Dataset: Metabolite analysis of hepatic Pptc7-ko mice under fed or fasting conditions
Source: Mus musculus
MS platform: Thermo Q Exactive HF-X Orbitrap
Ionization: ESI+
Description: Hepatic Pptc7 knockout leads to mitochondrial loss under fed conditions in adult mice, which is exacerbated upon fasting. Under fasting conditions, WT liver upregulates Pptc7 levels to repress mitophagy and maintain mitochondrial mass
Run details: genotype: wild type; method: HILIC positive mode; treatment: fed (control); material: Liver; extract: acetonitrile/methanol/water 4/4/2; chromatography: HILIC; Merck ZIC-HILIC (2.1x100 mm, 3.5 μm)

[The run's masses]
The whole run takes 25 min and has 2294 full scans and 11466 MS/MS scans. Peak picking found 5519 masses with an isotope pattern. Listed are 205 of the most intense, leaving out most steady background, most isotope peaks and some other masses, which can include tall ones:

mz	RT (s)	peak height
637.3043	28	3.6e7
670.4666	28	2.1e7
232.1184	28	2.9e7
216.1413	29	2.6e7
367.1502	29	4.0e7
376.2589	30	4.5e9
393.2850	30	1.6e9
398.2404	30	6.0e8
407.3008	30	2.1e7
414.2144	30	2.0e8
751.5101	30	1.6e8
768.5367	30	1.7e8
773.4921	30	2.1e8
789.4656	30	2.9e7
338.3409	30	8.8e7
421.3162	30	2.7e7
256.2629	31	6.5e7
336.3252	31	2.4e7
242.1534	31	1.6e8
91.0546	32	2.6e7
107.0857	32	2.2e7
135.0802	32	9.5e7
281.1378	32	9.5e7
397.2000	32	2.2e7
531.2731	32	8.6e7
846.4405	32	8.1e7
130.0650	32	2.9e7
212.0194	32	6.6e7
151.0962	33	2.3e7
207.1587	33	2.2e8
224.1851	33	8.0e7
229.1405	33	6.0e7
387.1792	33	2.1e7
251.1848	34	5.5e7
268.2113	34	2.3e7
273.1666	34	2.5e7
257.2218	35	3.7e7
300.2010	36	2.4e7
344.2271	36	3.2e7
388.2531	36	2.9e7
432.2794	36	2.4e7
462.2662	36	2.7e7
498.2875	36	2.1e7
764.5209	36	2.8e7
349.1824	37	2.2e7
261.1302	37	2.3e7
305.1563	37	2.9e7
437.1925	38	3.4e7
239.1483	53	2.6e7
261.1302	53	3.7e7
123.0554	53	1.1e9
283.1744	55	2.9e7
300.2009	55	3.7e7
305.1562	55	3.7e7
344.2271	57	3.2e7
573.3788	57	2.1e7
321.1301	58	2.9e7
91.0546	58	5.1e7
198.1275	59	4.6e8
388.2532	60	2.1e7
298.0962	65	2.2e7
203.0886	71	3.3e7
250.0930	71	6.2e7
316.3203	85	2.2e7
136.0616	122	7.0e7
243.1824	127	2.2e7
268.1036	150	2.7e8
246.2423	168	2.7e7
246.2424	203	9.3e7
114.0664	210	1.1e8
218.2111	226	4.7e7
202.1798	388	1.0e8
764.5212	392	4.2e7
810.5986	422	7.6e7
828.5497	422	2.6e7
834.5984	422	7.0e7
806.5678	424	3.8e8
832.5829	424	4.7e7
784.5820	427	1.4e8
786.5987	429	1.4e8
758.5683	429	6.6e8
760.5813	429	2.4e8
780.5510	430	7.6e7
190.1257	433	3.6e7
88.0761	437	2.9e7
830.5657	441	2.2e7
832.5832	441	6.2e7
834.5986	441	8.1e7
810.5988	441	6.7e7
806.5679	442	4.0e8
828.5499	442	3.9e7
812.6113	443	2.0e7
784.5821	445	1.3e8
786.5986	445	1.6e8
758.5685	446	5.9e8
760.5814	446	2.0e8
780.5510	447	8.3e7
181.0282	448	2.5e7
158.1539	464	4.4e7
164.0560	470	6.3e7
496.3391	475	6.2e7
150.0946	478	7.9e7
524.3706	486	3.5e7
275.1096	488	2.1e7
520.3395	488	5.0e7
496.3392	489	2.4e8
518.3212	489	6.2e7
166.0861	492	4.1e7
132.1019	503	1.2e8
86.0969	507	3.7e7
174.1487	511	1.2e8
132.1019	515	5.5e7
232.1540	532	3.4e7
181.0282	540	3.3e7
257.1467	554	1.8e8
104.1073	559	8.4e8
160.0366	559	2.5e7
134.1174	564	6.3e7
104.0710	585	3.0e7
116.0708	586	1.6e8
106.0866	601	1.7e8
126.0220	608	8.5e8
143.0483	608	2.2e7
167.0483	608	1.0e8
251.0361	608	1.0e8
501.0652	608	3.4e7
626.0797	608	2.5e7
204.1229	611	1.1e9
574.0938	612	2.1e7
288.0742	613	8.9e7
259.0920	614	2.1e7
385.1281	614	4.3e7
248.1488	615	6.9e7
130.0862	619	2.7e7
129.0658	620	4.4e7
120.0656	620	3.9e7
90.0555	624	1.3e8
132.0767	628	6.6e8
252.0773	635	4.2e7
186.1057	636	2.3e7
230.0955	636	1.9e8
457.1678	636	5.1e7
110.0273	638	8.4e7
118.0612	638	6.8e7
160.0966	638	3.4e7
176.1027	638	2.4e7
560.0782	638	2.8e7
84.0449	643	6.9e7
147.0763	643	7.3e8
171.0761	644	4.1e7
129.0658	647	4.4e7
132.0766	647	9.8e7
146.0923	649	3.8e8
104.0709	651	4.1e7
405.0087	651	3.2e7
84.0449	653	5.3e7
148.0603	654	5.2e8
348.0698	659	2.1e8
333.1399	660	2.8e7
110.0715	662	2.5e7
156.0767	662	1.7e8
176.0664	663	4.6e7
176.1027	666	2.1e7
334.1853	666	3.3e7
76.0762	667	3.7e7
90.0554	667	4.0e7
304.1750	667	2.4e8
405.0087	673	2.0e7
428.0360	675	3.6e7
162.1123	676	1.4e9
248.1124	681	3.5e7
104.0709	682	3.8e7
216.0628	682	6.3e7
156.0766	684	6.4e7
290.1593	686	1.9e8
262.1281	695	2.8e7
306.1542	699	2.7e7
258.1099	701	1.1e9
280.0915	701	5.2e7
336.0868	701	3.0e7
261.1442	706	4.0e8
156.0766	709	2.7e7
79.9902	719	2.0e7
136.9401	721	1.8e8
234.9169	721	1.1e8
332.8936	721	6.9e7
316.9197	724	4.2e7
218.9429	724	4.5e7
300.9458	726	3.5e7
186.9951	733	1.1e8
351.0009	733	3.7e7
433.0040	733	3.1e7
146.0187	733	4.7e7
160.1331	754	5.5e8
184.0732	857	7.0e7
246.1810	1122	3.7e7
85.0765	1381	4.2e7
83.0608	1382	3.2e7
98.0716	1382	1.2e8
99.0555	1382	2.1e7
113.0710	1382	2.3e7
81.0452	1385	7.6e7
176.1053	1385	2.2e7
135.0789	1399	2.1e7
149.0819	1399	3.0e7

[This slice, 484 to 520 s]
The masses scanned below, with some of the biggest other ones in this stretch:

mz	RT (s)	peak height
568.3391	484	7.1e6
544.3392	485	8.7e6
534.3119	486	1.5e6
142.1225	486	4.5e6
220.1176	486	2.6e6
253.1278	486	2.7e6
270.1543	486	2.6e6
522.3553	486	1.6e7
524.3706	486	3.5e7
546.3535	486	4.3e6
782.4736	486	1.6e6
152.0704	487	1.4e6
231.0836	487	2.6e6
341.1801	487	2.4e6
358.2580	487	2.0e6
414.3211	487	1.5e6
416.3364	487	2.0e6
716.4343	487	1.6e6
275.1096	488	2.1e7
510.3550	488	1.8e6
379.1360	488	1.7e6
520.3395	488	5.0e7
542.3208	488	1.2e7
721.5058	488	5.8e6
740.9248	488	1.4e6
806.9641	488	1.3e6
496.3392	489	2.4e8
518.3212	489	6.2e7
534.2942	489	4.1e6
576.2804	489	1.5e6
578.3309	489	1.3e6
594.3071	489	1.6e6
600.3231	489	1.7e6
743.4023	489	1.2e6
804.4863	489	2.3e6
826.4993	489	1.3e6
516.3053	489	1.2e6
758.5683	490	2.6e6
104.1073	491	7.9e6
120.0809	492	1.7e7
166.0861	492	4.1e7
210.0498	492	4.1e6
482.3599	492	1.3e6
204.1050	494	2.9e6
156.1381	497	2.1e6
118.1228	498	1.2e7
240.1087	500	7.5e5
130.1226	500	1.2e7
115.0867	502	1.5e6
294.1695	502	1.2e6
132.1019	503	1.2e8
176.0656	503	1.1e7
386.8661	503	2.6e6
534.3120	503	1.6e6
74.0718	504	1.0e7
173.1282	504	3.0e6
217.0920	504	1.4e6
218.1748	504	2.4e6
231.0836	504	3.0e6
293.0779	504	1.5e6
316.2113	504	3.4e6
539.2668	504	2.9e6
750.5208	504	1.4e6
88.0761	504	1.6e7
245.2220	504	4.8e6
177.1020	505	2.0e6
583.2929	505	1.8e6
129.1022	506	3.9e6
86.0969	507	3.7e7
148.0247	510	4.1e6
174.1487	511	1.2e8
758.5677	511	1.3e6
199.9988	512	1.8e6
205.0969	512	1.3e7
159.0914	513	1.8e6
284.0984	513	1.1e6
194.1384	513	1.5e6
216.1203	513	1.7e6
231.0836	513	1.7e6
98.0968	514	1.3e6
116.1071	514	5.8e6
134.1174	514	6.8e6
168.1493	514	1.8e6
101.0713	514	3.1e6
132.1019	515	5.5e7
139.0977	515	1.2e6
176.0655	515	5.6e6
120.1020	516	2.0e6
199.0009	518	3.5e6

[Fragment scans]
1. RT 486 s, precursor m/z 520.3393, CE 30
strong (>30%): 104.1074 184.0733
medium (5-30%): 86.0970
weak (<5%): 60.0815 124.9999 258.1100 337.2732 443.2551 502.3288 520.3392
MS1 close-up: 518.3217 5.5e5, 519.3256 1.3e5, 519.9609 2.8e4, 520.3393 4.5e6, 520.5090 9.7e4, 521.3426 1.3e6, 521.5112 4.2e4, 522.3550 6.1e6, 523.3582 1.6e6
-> lysophosphatidylcholine; LPC 18:2; C26H50NO7P; [M+H]+.
Peaks: 520.3392: precursor | 502.3288: C26H49NO6P+ (H2O lost) | 184.0733: C5H15NO4P+ | 104.1074: C5H14NO+ | 86.0970: C5H12N+

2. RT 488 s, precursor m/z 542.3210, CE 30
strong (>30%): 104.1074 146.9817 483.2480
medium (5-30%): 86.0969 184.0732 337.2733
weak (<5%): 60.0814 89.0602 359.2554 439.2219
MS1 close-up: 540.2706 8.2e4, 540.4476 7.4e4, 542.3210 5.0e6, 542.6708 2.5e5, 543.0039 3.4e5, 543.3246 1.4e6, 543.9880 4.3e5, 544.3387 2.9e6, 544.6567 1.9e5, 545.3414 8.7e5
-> Appears at about the same time as scan 1, and together they fit one molecule, C26H50NO7P, as [M+H]+ there and [M+Na]+ here. The ion is then C26H50NNaO7P+.
Peaks: 483.2480: C23H41NaO7P+ (C3H9N lost) | 337.2733: C21H37O3+ | 146.9817: C2H5NaO4P+ | 104.1074: C5H14NO+ | 86.0969: C5H12N+

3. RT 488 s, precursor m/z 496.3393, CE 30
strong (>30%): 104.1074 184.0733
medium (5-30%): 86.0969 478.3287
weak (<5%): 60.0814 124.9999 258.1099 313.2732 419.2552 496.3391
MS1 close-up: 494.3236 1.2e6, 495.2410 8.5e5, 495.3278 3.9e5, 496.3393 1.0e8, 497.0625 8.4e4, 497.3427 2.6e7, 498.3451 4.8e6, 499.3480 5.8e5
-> lysophosphatidylcholine; LPC 16:0; C24H50NO7P; [M+H]+.
Peaks: 496.3391: precursor | 478.3287: C24H49NO6P+ (H2O lost) | 313.2732: C19H37O3+ | 184.0733: C5H15NO4P+ | 104.1074: C5H14NO+ | 86.0969: C5H12N+

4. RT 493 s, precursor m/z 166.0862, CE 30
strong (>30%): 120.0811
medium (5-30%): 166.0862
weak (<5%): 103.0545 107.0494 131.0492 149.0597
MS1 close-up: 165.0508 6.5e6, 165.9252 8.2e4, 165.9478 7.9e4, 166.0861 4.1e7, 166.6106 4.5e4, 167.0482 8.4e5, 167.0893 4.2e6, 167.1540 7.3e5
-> Likely formula C9H11NO2 ([M+H]+, ion C9H12NO2+). (p = 1.00). Likely class: Carboxylic acids and derivatives.
Candidates, with the chance of each: Cinnamic acid, O=C(O)C=Cc1ccccc1 as [M+NH4]+ (0.19) | Phenylalanine, NC(Cc1ccccc1)C(=O)O as [M+H]+ (0.07) | something else (0.74)
Peaks: 166.0862: precursor | 131.0492: C9H7O+ (H2O + NH3 lost) | 120.0811: C8H10N+ (CH2O2 lost)

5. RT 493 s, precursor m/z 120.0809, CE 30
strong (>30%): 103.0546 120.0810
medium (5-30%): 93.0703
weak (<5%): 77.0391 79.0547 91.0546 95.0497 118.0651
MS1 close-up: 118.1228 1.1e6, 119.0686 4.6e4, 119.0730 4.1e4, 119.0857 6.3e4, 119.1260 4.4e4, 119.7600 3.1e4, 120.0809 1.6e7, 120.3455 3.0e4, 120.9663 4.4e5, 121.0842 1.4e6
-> Elutes with scan 4, which has this ion among its fragments, so it may be a piece formed before the scan. Without that clue: Ion formula C8H10N+; adduct and structure open. Possibly formed in the source. (p = 1.00).
Peaks: 120.0810: precursor | 103.0546: C8H7+ (NH3 lost) | 93.0703: C7H9+ (HCN lost) | 91.0546: C7H7+ (CH3N lost)

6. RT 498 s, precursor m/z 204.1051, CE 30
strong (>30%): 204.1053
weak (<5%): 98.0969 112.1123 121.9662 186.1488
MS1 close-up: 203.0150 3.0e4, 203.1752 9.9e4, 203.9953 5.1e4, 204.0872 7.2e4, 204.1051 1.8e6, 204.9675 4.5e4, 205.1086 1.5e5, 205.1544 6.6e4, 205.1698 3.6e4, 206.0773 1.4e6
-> Best ion formula, uncertain: C9H18NO2S+. (p = 0.85).
Candidates for C9H19NO3S [M+H-H2O]+, with the chance of each: C[N+]1(CCCS(=O)(=O)[O-])CCCCC1 (0.11) | something else (0.89)
Peaks: 204.1053: precursor | 112.1123: C7H14N+ (C2H4O2S lost) | 98.0969: C6H12N+

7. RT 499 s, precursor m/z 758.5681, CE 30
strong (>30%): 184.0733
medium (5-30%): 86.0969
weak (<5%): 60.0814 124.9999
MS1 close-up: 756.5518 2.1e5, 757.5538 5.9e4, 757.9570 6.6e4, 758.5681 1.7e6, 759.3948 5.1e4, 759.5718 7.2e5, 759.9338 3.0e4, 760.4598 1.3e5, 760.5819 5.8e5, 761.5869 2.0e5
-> [M+H]+ of PC 34:2, C42H80NO8P. (p = 0.99).
Peaks: 184.0733: C5H15NO4P+ | 86.0969: C5H12N+

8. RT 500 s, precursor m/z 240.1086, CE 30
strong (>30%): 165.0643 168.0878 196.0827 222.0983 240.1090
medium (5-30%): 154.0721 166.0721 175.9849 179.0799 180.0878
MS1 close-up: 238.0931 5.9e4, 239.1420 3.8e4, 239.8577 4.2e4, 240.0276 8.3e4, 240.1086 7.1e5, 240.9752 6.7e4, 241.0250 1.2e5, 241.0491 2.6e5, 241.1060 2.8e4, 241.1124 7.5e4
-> [M+H]+, C9H13N5O3, CC(O)C(O)C1=Nc2c([nH]c(N)nc2=O)NC1, Dihydrobiopterin [level 2]. Compound class: Organoheterocyclic compounds / Pteridines and derivatives.
Peaks: 240.1090: precursor | 222.0983: C9H12N5O2+ (H2O lost) | 196.0827: C7H10N5O2+ (C2H4O lost) | 180.0878: C7H10N5O+ (C2H4O2 lost) | 179.0799: C7H9N5O+• | 168.0878: C6H10N5O+ (C3H4O2 lost) | 166.0721: C6H8N5O+ (C3H6O2 lost) | 165.0643: C6H7N5O+• | 154.0721: C5H8N5O+ (C4H6O2 lost)

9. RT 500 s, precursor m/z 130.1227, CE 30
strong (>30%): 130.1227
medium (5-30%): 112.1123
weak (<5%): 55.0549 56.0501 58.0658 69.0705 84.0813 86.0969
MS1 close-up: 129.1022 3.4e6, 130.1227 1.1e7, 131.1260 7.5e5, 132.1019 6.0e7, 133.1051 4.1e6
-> Ion formula C7H16NO+; adduct and structure open. (p = 1.00). Likely class: Piperidines.
Peaks: 130.1227: precursor | 112.1123: C7H14N+ (H2O lost) | 86.0969: C5H12N+ (C2H4O lost) | 84.0813: C5H10N+ (C2H6O lost) | 69.0705: C5H9+ (C2H7NO lost) | 56.0501: C3H6N+ (C4H10O lost)

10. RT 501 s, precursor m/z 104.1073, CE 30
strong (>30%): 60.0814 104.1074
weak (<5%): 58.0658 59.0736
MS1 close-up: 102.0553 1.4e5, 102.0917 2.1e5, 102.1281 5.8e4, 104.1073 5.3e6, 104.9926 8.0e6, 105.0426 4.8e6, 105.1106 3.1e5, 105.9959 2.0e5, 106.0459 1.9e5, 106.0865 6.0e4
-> C5H14NO, seen as [M]+; assigned to Choline, C[N+](C)(C)CCO. (p = 0.93). Likely class: Organonitrogen compounds.
Candidates for C5H14NO [M]+, with the chance of each: Choline, C[N+](C)(C)CCO (0.93) | something else (0.07)
Peaks: 104.1074: precursor | 60.0814: C3H10N+ protonated trimethylamine | 58.0658: C3H8N+ dimethyliminium

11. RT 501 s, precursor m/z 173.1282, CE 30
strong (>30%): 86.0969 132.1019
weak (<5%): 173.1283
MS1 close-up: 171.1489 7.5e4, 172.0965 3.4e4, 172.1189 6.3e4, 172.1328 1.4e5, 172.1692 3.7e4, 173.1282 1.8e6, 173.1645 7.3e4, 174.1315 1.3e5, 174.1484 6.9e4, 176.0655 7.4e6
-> Ion formula C8H17N2O2+; adduct and structure open. (p = 0.99). Likely class: Carboxylic acids and derivatives.
Peaks: 173.1283: precursor | 132.1019: C6H14NO2+ (C2H3N lost) | 86.0969: C5H12N+ (C3H5NO2 lost)

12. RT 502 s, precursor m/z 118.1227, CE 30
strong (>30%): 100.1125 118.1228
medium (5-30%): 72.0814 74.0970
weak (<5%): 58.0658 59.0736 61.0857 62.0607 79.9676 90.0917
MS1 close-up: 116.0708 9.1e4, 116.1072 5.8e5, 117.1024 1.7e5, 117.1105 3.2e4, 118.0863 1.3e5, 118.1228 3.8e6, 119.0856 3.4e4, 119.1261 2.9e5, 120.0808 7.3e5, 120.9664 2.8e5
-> [M+H]+ of C6H15NO: N,N-Diethylethanolamine, CCN(CC)CCO, or an isomer much like it. (p = 0.94). Likely class: Organonitrogen compounds.
Candidates for C6H15NO [M+H]+, with the chance of each: N,N-Diethylethanolamine, CCN(CC)CCO (0.48) | something else (0.52)
Peaks: 118.1228: precursor | 100.1125: C6H14N+ (H2O lost) | 74.0970: C4H12N+ (C2H4O lost) | 72.0814: C4H10N+ (C2H6O lost)

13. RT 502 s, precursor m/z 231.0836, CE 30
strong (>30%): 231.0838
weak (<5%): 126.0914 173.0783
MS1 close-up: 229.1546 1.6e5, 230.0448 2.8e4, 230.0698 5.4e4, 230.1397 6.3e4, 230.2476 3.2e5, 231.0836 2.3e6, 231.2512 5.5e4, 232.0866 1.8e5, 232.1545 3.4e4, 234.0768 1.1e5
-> Ion formula C8H16NaO6+; adduct and structure open. A better scan would help confirm this. (p = 0.91).
Peaks: 231.0838: precursor | 173.0783: C6H14NaO4+ (C2H2O2 lost)

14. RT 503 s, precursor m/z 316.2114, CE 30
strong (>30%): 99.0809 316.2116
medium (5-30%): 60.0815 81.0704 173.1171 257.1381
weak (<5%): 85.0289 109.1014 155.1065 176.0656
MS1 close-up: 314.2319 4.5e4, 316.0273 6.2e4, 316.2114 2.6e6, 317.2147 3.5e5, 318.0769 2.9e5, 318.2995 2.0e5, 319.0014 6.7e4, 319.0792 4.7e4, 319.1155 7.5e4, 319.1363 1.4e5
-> Ion formula C16H30NO5+; adduct and structure open. (p = 0.99).
Peaks: 316.2116: precursor | 257.1381: C13H21O5+ (C3H9N lost) | 173.1171: C9H17O3+ | 99.0809: C6H11O+ | 81.0704: C6H9+ | 60.0815: C3H10N+

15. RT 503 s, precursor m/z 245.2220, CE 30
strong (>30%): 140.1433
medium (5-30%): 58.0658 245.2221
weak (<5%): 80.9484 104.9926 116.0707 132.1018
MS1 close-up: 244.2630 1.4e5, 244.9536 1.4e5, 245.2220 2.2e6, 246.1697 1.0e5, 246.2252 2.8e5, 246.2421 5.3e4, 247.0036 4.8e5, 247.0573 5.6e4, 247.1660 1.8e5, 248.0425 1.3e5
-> Likely formula C13H28N2O2 ([M+H]+, ion C13H29N2O2+). (p = 0.97).
Candidates for C13H28N2O2 [M+H]+, with the chance of each: CC1(C)CC(N(CCO)CCO)CC(C)(C)N1 (0.27) | CC1(C)CC(NCCOCCO)CC(C)(C)N1 (0.07) | something else (0.66)
Peaks: 245.2221: precursor | 140.1433: C9H18N+ | 58.0658: C3H8N+

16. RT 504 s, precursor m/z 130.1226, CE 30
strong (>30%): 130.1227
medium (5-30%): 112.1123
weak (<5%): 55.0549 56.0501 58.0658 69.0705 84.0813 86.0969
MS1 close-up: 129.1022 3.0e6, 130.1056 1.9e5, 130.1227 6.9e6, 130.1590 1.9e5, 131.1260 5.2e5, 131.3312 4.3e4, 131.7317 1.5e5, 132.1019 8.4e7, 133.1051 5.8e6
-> Ion formula C7H16NO+; adduct and structure open. (p = 1.00). Likely class: Piperidines.
Peaks: 130.1227: precursor | 112.1123: C7H14N+ (H2O lost) | 86.0969: C5H12N+ (C2H4O lost) | 84.0813: C5H10N+ (C2H6O lost) | 69.0705: C5H9+ (C2H7NO lost) | 56.0501: C3H6N+ (C4H10O lost)

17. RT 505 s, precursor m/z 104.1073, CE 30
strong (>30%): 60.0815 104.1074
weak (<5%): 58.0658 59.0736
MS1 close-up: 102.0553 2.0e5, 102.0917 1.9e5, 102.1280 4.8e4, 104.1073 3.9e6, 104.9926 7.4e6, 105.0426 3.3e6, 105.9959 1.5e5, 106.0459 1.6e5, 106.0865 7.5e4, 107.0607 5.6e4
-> C5H14NO, seen as [M]+; assigned to Choline, C[N+](C)(C)CCO. (p = 0.93). Likely class: Organonitrogen compounds.
Candidates for C5H14NO [M]+, with the chance of each: Choline, C[N+](C)(C)CCO (0.93) | something else (0.07)
Peaks: 104.1074: precursor | 60.0815: C3H10N+ protonated trimethylamine | 58.0658: C3H8N+ dimethyliminium

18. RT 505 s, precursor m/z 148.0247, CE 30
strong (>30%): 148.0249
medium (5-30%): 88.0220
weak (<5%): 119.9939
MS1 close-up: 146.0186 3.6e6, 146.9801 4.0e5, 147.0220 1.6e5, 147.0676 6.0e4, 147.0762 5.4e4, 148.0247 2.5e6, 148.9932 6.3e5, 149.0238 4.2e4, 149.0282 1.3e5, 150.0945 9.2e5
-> Ion formula C5H10NS2+; adduct and structure open. (p = 1.00).
Peaks: 148.0249: precursor | 88.0220: C3H6NS+ (C2H4S lost)

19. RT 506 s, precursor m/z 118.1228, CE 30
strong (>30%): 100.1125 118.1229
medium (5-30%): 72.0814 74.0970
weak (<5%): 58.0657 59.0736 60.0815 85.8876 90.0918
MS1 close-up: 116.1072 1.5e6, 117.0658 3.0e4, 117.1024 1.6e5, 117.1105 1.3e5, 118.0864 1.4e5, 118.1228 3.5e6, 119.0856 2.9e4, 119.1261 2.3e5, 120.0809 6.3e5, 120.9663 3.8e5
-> [M+H]+ of C6H15NO: N,N-Diethylethanolamine, CCN(CC)CCO, or an isomer much like it. (p = 0.94). Likely class: Organonitrogen compounds.
Candidates for C6H15NO [M+H]+, with the chance of each: N,N-Diethylethanolamine, CCN(CC)CCO (0.48) | something else (0.52)
Peaks: 118.1229: precursor | 100.1125: C6H14N+ (H2O lost) | 74.0970: C4H12N+ (C2H4O lost) | 72.0814: C4H10N+ (C2H6O lost) | 58.0657: C3H8N+ (C3H8O lost)

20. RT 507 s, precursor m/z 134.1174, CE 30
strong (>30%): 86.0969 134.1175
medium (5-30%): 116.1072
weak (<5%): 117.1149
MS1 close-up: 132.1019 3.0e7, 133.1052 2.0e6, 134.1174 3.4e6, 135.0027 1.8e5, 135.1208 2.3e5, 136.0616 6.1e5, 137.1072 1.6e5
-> Ion formula C6H16NO2+; adduct and structure open. (p = 1.00). Likely class: Organonitrogen compounds.
Peaks: 134.1175: precursor | 116.1072: C6H14NO+ (H2O lost) | 86.0969: C5H12N+ (CH4O2 lost)

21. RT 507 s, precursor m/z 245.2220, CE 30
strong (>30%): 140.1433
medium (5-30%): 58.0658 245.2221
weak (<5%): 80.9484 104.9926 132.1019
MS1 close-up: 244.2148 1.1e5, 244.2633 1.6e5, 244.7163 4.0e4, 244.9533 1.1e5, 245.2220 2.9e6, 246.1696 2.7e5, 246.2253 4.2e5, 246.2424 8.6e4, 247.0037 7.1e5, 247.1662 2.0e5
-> Likely formula C13H28N2O2 ([M+H]+, ion C13H29N2O2+). (p = 0.97).
Candidates for C13H28N2O2 [M+H]+, with the chance of each: CC1(C)CC(N(CCO)CCO)CC(C)(C)N1 (0.27) | CC1(C)CC(NCCOCCO)CC(C)(C)N1 (0.07) | something else (0.66)
Peaks: 245.2221: precursor | 140.1433: C9H18N+ | 58.0658: C3H8N+

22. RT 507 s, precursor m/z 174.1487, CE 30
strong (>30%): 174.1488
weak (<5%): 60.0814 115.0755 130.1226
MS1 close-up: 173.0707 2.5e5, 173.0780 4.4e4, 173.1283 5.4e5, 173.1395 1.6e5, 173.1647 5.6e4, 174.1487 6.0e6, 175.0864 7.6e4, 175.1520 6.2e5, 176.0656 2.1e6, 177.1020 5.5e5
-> Ion formula C9H20NO2+; adduct and structure open. (p = 1.00).
Candidates for C9H20NO2 [M]+, with the chance of each: Muscarine, CC1OC(C[N+](C)(C)C)CC1O (0.11) | Butyrylcholine, CCCC(=O)OCC[N+](C)(C)C (0.06) | trimethyl-[[(2R,3S)-3-methyl-1,4-dioxan-2-yl]methyl]azanium, CC1OCCOC1C[N+](C)(C)C (0.06) | something else (0.77)
Peaks: 174.1488: precursor | 130.1226: C7H16NO+ (C2H4O lost) | 115.0755: C6H11O2+ (C3H9N lost) | 60.0814: C3H10N+

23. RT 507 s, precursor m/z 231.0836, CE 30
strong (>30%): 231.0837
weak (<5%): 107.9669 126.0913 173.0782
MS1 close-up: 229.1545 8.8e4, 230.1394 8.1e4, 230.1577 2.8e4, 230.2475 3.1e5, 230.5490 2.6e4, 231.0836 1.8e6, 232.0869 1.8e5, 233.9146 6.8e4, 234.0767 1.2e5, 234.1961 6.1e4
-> Ion formula C8H16NaO6+; adduct and structure open. (p = 0.93).
Peaks: 231.0837: precursor | 173.0782: C6H14NaO4+ (C2H2O2 lost)

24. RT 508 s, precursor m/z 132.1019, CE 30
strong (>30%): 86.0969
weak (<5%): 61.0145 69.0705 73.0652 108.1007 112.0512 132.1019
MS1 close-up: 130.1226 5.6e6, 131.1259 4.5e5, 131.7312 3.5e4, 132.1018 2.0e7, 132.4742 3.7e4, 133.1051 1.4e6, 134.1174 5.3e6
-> Likely formula C6H13NO2 ([M+H]+, ion C6H14NO2+). (p = 0.99). Likely class: Carboxylic acids and derivatives.
Candidates for C6H13NO2 [M+H]+, with the chance of each: Leucine, CC(C)CC(N)C(=O)O (0.34) | Isoleucine, CCC(C)C(N)C(=O)O (0.08) | something else (0.58)
Peaks: 132.1019: precursor | 86.0969: C5H12N+ (CH2O2 lost)

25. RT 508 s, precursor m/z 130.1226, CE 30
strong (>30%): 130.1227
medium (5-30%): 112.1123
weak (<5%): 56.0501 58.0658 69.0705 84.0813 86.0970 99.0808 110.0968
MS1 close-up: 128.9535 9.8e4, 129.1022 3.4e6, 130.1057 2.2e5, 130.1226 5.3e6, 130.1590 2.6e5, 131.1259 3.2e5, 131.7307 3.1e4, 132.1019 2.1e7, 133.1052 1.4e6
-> Ion formula C7H16NO+; adduct and structure open. (p = 1.00). Likely class: Piperidines.
Peaks: 130.1227: precursor | 112.1123: C7H14N+ (H2O lost) | 86.0970: C5H12N+ (C2H4O lost) | 84.0813: C5H10N+ (C2H6O lost) | 69.0705: C5H9+ (C2H7NO lost) | 56.0501: C3H6N+ (C4H10O lost)

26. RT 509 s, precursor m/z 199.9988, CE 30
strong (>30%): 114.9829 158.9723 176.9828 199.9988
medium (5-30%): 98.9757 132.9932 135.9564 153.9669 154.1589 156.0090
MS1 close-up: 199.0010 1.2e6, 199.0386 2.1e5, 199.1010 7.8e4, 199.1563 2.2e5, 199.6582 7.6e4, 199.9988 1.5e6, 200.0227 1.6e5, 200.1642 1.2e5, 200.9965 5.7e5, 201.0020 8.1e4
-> Likely inorganic or metal-containing ion. (p = 0.80)

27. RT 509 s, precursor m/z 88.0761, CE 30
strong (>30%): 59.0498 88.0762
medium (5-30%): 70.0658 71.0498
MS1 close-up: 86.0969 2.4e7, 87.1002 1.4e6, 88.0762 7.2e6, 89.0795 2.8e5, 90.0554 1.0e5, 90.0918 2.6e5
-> Best ion formula, uncertain: C4H10NO+. (p = 0.88).
Candidates for C4H9NO [M+H]+, with the chance of each: 3-ethyloxiran-2-amine, CCC1OC1N (0.14) | 3,3-dimethyloxiran-2-amine, CC1(C)OC1N (0.12) | Isobutyramide, CC(C)C(N)=O (0.09) | something else (0.65)
Peaks: 88.0762: precursor | 71.0498: C4H7O+ (NH3 lost) | 70.0658: C4H8N+ (H2O lost) | 59.0498: C3H7O+ (CH3N lost)

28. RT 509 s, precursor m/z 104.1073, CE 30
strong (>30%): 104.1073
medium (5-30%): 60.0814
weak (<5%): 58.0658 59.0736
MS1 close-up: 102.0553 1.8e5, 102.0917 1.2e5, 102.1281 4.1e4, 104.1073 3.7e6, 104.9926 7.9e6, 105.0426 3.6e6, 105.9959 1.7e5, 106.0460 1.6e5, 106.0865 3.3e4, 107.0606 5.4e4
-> C5H14NO, seen as [M]+; assigned to Choline, C[N+](C)(C)CCO. (p = 0.93). Likely class: Organonitrogen compounds.
Candidates for C5H14NO [M]+, with the chance of each: Choline, C[N+](C)(C)CCO (0.93) | something else (0.07)
Peaks: 104.1073: precursor | 60.0814: C3H10N+ protonated trimethylamine | 58.0658: C3H8N+ dimethyliminium

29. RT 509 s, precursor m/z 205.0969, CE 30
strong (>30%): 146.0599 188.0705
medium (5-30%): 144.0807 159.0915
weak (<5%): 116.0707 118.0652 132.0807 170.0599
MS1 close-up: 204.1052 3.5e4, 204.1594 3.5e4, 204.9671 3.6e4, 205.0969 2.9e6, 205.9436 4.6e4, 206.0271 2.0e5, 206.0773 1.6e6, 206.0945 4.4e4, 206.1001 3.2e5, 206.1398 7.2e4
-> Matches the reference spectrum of Tryptophan. Formula C11H12N2O2, ion [M+H]+, structure NC(Cc1c[nH]c2ccccc12)C(=O)O. Ambiguous: O=C(O)CNCc1c[nH]c2ccccc12 fits too. Compound class: Organoheterocyclic compounds > Indoles and derivatives.
Peaks: 188.0705: C11H10NO2+ (NH3 lost) | 170.0599: C11H8NO+ (H2O + NH3 lost) | 159.0915: C10H11N2+ (CH2O2 lost) | 146.0599: C9H8NO+ (C2H5NO lost) | 144.0807: C10H10N+ (CH3NO2 lost) | 132.0807: C9H10N+ (C2H3NO2 lost) | 118.0652: C8H8N+ (C3H5NO2 lost)

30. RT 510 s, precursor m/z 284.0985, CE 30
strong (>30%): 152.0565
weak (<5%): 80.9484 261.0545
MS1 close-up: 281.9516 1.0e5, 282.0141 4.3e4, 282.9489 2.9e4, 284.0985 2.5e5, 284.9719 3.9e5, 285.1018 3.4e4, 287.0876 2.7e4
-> Likely formula C10H13N5O5 ([M+H]+, ion C10H14N5O5+). (p = 0.72).
Candidates for C10H13N5O5 [M+H]+, with the chance of each: Guanosine, Nc1nc2c(ncn2C2OC(CO)C(O)C2O)c(=O)[nH]1 (0.32) | Crotonoside, Nc1nc(O)nc2c1ncn2C1OC(CO)C(O)C1O (0.06) | something else (0.62)
Peaks: 152.0565: C5H6N5O+

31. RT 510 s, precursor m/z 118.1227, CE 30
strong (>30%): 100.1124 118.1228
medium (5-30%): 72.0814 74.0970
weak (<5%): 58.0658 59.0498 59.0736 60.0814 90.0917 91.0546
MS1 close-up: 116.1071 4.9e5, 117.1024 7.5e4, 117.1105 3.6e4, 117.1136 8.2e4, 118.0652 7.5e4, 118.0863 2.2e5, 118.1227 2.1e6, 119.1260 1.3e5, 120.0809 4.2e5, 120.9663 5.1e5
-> [M+H]+ of C6H15NO: N,N-Diethylethanolamine, CCN(CC)CCO, or an isomer much like it. (p = 0.93). Likely class: Organonitrogen compounds.
Candidates for C6H15NO [M+H]+, with the chance of each: N,N-Diethylethanolamine, CCN(CC)CCO (0.48) | something else (0.52)
Peaks: 118.1228: precursor | 100.1124: C6H14N+ (H2O lost) | 74.0970: C4H12N+ (C2H4O lost) | 72.0814: C4H10N+ (C2H6O lost) | 58.0658: C3H8N+ (C3H8O lost)

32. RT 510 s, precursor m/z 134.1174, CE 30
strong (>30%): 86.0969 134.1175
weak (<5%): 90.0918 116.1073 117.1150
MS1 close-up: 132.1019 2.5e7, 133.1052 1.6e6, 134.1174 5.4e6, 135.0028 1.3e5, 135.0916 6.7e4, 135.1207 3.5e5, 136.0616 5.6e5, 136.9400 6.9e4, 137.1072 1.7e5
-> Ion formula C6H16NO2+; adduct and structure open. (p = 1.00). Likely class: Organonitrogen compounds.
Peaks: 134.1175: precursor | 116.1073: C6H14NO+ (H2O lost) | 86.0969: C5H12N+ (CH4O2 lost)

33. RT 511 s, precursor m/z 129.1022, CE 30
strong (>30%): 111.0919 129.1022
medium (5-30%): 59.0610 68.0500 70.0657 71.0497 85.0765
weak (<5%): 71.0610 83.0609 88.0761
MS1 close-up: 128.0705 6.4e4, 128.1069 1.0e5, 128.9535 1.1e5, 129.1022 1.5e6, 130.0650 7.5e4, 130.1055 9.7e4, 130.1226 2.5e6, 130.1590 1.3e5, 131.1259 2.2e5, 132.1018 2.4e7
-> Likely formula C6H12N2O ([M+H]+, ion C6H13N2O+). (p = 0.77).
Peaks: 129.1022: precursor | 111.0919: C6H11N2+ (H2O lost) | 88.0761: C4H10NO+ (C2H3N lost) | 85.0765: C4H9N2+ (C2H4O lost) | 83.0609: C4H7N2+ (C2H6O lost) | 71.0610: C3H7N2+ (C3H6O lost) | 71.0497: C4H7O+ (C2H6N2 lost) | 70.0657: C4H8N+ (C2H5NO lost) | 68.0500: C4H6N+ (C2H7NO lost) | 59.0610: C2H7N2+ (C4H6O lost)

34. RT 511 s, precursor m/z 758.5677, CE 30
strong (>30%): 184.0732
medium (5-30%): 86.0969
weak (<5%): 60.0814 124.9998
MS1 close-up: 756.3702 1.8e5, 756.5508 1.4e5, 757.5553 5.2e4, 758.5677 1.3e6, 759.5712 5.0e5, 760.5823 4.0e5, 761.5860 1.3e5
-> [M+H]+ of PC 34:2, C42H80NO8P. (p = 0.99).
Peaks: 184.0732: C5H15NO4P+ | 86.0969: C5H12N+

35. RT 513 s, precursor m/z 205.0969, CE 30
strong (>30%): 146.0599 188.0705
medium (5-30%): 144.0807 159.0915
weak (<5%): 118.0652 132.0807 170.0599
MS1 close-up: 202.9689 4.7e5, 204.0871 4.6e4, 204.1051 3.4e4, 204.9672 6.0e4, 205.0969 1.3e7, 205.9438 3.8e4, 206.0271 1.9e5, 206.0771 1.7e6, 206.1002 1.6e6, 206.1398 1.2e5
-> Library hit: Tryptophan; C11H12N2O2; [M+H]+; NC(Cc1c[nH]c2ccccc12)C(=O)O. Ambiguous: O=C(O)CNCc1c[nH]c2ccccc12 fits too. (Organoheterocyclic compounds > Indoles and derivatives).
Peaks: 188.0705: C11H10NO2+ (NH3 lost) | 170.0599: C11H8NO+ (H2O + NH3 lost) | 159.0915: C10H11N2+ (CH2O2 lost) | 146.0599: C9H8NO+ (C2H5NO lost) | 144.0807: C10H10N+ (CH3NO2 lost) | 132.0807: C9H10N+ (C2H3NO2 lost) | 118.0652: C8H8N+ (C3H5NO2 lost)

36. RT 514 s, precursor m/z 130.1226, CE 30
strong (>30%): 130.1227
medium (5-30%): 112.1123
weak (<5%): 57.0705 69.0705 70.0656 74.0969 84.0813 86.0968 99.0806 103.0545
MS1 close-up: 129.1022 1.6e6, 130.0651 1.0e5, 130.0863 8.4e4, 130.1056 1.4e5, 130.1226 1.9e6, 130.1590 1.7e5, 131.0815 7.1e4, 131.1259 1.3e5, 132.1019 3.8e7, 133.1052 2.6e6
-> [M+H]+ of C7H15NO, probably OCCN1CCCCC1. (p = 0.80). Likely class: Piperidines.
Candidates for C7H15NO [M+H]+, with the chance of each: OCCN1CCCCC1 (0.80) | something else (0.20)
Peaks: 130.1227: precursor | 112.1123: C7H14N+ (H2O lost) | 84.0813: C5H10N+ tetrahydropyridinium (piperidine type) | 69.0705: C5H9+ (C2H7NO lost)

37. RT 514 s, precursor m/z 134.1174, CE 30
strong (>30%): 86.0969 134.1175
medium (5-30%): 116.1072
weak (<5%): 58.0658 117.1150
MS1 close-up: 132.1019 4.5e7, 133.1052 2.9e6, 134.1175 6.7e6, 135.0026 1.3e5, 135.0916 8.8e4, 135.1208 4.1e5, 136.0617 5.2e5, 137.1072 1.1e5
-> Ion formula C6H16NO2+; adduct and structure open. (p = 1.00). Likely class: Organonitrogen compounds.
Peaks: 134.1175: precursor | 116.1072: C6H14NO+ (H2O lost) | 86.0969: C5H12N+ (CH4O2 lost)

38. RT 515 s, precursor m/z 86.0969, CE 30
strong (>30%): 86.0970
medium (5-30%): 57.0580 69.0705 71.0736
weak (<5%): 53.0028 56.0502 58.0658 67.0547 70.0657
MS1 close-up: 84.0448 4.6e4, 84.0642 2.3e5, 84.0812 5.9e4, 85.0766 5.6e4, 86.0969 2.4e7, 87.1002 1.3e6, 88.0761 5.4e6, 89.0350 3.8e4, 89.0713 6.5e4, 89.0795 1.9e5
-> Neutral losses: NH3 to 69.0705, C2H4 to 58.0658.

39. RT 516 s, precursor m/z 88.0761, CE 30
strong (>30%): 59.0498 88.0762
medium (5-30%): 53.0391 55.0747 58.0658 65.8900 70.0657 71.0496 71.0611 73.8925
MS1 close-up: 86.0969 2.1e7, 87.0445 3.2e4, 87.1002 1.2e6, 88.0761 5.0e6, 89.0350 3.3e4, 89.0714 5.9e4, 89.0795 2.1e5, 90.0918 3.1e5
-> Best ion formula, uncertain: C4H10NO+. (p = 0.88).
Candidates for C4H9NO [M+H]+, with the chance of each: 3-ethyloxiran-2-amine, CCC1OC1N (0.14) | 3,3-dimethyloxiran-2-amine, CC1(C)OC1N (0.12) | Isobutyramide, CC(C)C(N)=O (0.09) | something else (0.65)
Peaks: 88.0762: precursor | 71.0496: C4H7O+ (NH3 lost) | 70.0657: C4H8N+ (H2O lost) | 59.0498: C3H7O+ (CH3N lost) | 58.0658: C3H8N+ (CH2O lost) | 53.0391: C4H5+ (H2O + NH3 lost)

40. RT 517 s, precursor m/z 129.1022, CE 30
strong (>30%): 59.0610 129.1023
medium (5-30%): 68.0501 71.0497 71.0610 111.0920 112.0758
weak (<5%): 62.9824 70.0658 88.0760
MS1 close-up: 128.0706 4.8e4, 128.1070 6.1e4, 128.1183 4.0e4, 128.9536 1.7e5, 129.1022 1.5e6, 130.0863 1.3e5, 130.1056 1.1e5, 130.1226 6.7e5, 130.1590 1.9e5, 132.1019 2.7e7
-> Likely formula C6H12N2O ([M+H]+, ion C6H13N2O+). (p = 0.76).
Peaks: 129.1023: precursor | 112.0758: C6H10NO+ (NH3 lost) | 111.0920: C6H11N2+ (H2O lost) | 88.0760: C4H10NO+ (C2H3N lost) | 71.0610: C3H7N2+ (C3H6O lost) | 71.0497: C4H7O+ (C2H6N2 lost) | 70.0658: C4H8N+ (C2H5NO lost) | 68.0501: C4H6N+ (C2H7NO lost) | 59.0610: C2H7N2+ (C4H6O lost)

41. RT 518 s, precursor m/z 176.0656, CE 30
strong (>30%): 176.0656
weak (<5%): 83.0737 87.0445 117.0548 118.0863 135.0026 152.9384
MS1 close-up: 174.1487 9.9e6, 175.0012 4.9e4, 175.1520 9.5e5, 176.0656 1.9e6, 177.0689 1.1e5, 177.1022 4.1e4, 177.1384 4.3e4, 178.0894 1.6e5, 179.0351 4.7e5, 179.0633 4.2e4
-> No annotation.

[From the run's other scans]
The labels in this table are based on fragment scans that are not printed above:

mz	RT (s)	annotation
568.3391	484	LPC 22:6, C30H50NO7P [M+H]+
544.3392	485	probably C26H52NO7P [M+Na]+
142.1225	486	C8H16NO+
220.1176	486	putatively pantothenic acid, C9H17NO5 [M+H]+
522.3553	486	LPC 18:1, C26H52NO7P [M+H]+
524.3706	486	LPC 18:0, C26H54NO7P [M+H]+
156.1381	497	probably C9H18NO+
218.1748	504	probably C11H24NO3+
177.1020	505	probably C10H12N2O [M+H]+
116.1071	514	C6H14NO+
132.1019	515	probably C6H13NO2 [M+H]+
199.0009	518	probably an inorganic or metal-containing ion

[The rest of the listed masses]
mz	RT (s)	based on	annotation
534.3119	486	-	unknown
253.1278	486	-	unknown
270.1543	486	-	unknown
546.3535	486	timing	probably [M+Na]+ of the molecule that gives 524.3706 (LPC 18:0)
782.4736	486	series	likely an ethoxylated polymer, in a series with steps of C2H4O
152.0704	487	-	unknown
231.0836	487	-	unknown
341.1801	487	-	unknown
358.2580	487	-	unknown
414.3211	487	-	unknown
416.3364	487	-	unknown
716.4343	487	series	likely an ethoxylated polymer, in a series with steps of C2H4O
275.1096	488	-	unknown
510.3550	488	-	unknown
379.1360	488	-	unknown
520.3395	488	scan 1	LPC 18:2, C26H50NO7P [M+H]+
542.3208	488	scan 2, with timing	probably [M+Na]+ of the molecule that gives 520.3395 (LPC 18:2)
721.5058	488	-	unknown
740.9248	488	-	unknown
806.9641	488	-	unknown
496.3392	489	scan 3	LPC 16:0, C24H50NO7P [M+H]+
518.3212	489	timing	probably [M+Na]+ of the molecule that gives 496.3392 (LPC 16:0)
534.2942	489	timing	probably [M+K]+ of the molecule that gives 496.3392 (LPC 16:0)
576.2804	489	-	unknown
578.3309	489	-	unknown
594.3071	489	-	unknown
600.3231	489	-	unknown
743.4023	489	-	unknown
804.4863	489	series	likely an ethoxylated polymer, in a series with steps of C2H4O
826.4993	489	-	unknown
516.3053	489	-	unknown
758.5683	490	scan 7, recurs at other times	PC 34:2, C42H80NO8P [M+H]+ (perhaps background, or a peak's tail)
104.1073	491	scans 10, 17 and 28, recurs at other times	Choline, C5H14NO [M]+ (perhaps background, or a peak's tail)
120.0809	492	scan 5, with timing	C8H10N+, probably an in-source fragment of the molecule that gives 166.0861 (C9H11NO2)
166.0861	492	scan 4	probably C9H11NO2 [M+H]+
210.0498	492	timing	probably [M+2Na-H]+ of the molecule that gives 166.0861 (C9H11NO2)
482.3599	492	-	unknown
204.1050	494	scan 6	tentatively C9H18NO2S+
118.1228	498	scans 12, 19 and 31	N,N-Diethylethanolamine or an isomer, C6H15NO [M+H]+, usually a lab contaminant
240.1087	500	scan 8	putatively Dihydrobiopterin, C9H13N5O3 [M+H]+
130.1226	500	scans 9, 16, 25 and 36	likely OCCN1CCCCC1, C7H15NO [M+H]+, usually a lab contaminant
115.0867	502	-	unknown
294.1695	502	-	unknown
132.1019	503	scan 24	probably C6H13NO2 [M+H]+
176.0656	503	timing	probably [M+2Na-H]+ of the molecule that gives 132.1019 (C6H13NO2)
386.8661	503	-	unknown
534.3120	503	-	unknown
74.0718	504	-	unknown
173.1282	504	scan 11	C8H17N2O2+
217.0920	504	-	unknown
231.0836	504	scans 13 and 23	probably C8H16NaO6+
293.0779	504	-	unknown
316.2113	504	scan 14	C16H30NO5+
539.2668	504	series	likely an ethoxylated polymer, in a series with steps of C2H4O
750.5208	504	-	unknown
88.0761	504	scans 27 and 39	tentatively C4H10NO+
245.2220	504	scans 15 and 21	probably C13H28N2O2 [M+H]+
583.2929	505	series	likely an ethoxylated polymer, in a series with steps of C2H4O
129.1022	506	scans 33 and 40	probably C6H12N2O [M+H]+
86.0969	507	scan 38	unknown
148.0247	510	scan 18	C5H10NS2+
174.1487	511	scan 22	C9H20NO2+
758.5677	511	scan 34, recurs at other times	PC 34:2, C42H80NO8P [M+H]+ (perhaps background, or a peak's tail)
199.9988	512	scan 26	probably an inorganic or metal-containing ion
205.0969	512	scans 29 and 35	putatively Tryptophan or an isomer, C11H12N2O2 [M+H]+
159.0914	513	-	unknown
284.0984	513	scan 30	probably C10H13N5O5 [M+H]+
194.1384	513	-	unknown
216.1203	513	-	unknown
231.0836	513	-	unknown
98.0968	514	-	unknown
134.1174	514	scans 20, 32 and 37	C6H16NO2+
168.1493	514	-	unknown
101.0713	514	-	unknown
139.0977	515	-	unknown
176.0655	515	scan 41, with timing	probably [M+2Na-H]+ of the molecule that gives 132.1019 (C6H13NO2)
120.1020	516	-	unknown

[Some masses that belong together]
- At 486 s, 2 masses probably come from one molecule, LPC 18:0 (C26H54NO7P): 524.3706 [M+H]+ and 546.3535 [M+Na]+.
- At 488 s, 2 masses probably come from one molecule, LPC 18:2 (C26H50NO7P): 520.3395 [M+H]+ and 542.3208 [M+Na]+.
- At 489 s, 3 masses probably come from one molecule, LPC 16:0 (C24H50NO7P): 496.3392 [M+H]+, 518.3212 [M+Na]+ and 534.2942 [M+K]+.
- At 492 s, 3 masses probably come from one molecule, C9H11NO2: 166.0861 [M+H]+, 210.0498 [M+2Na-H]+ and 120.0809 fragment.
- At 503 s, 2 masses probably come from one molecule, C6H13NO2: 132.1019 [M+H]+ and 176.0656 [M+2Na-H]+.
- At 515 s, 2 masses probably come from one molecule, C6H13NO2: 132.1019 [M+H]+ and 176.0655 [M+2Na-H]+.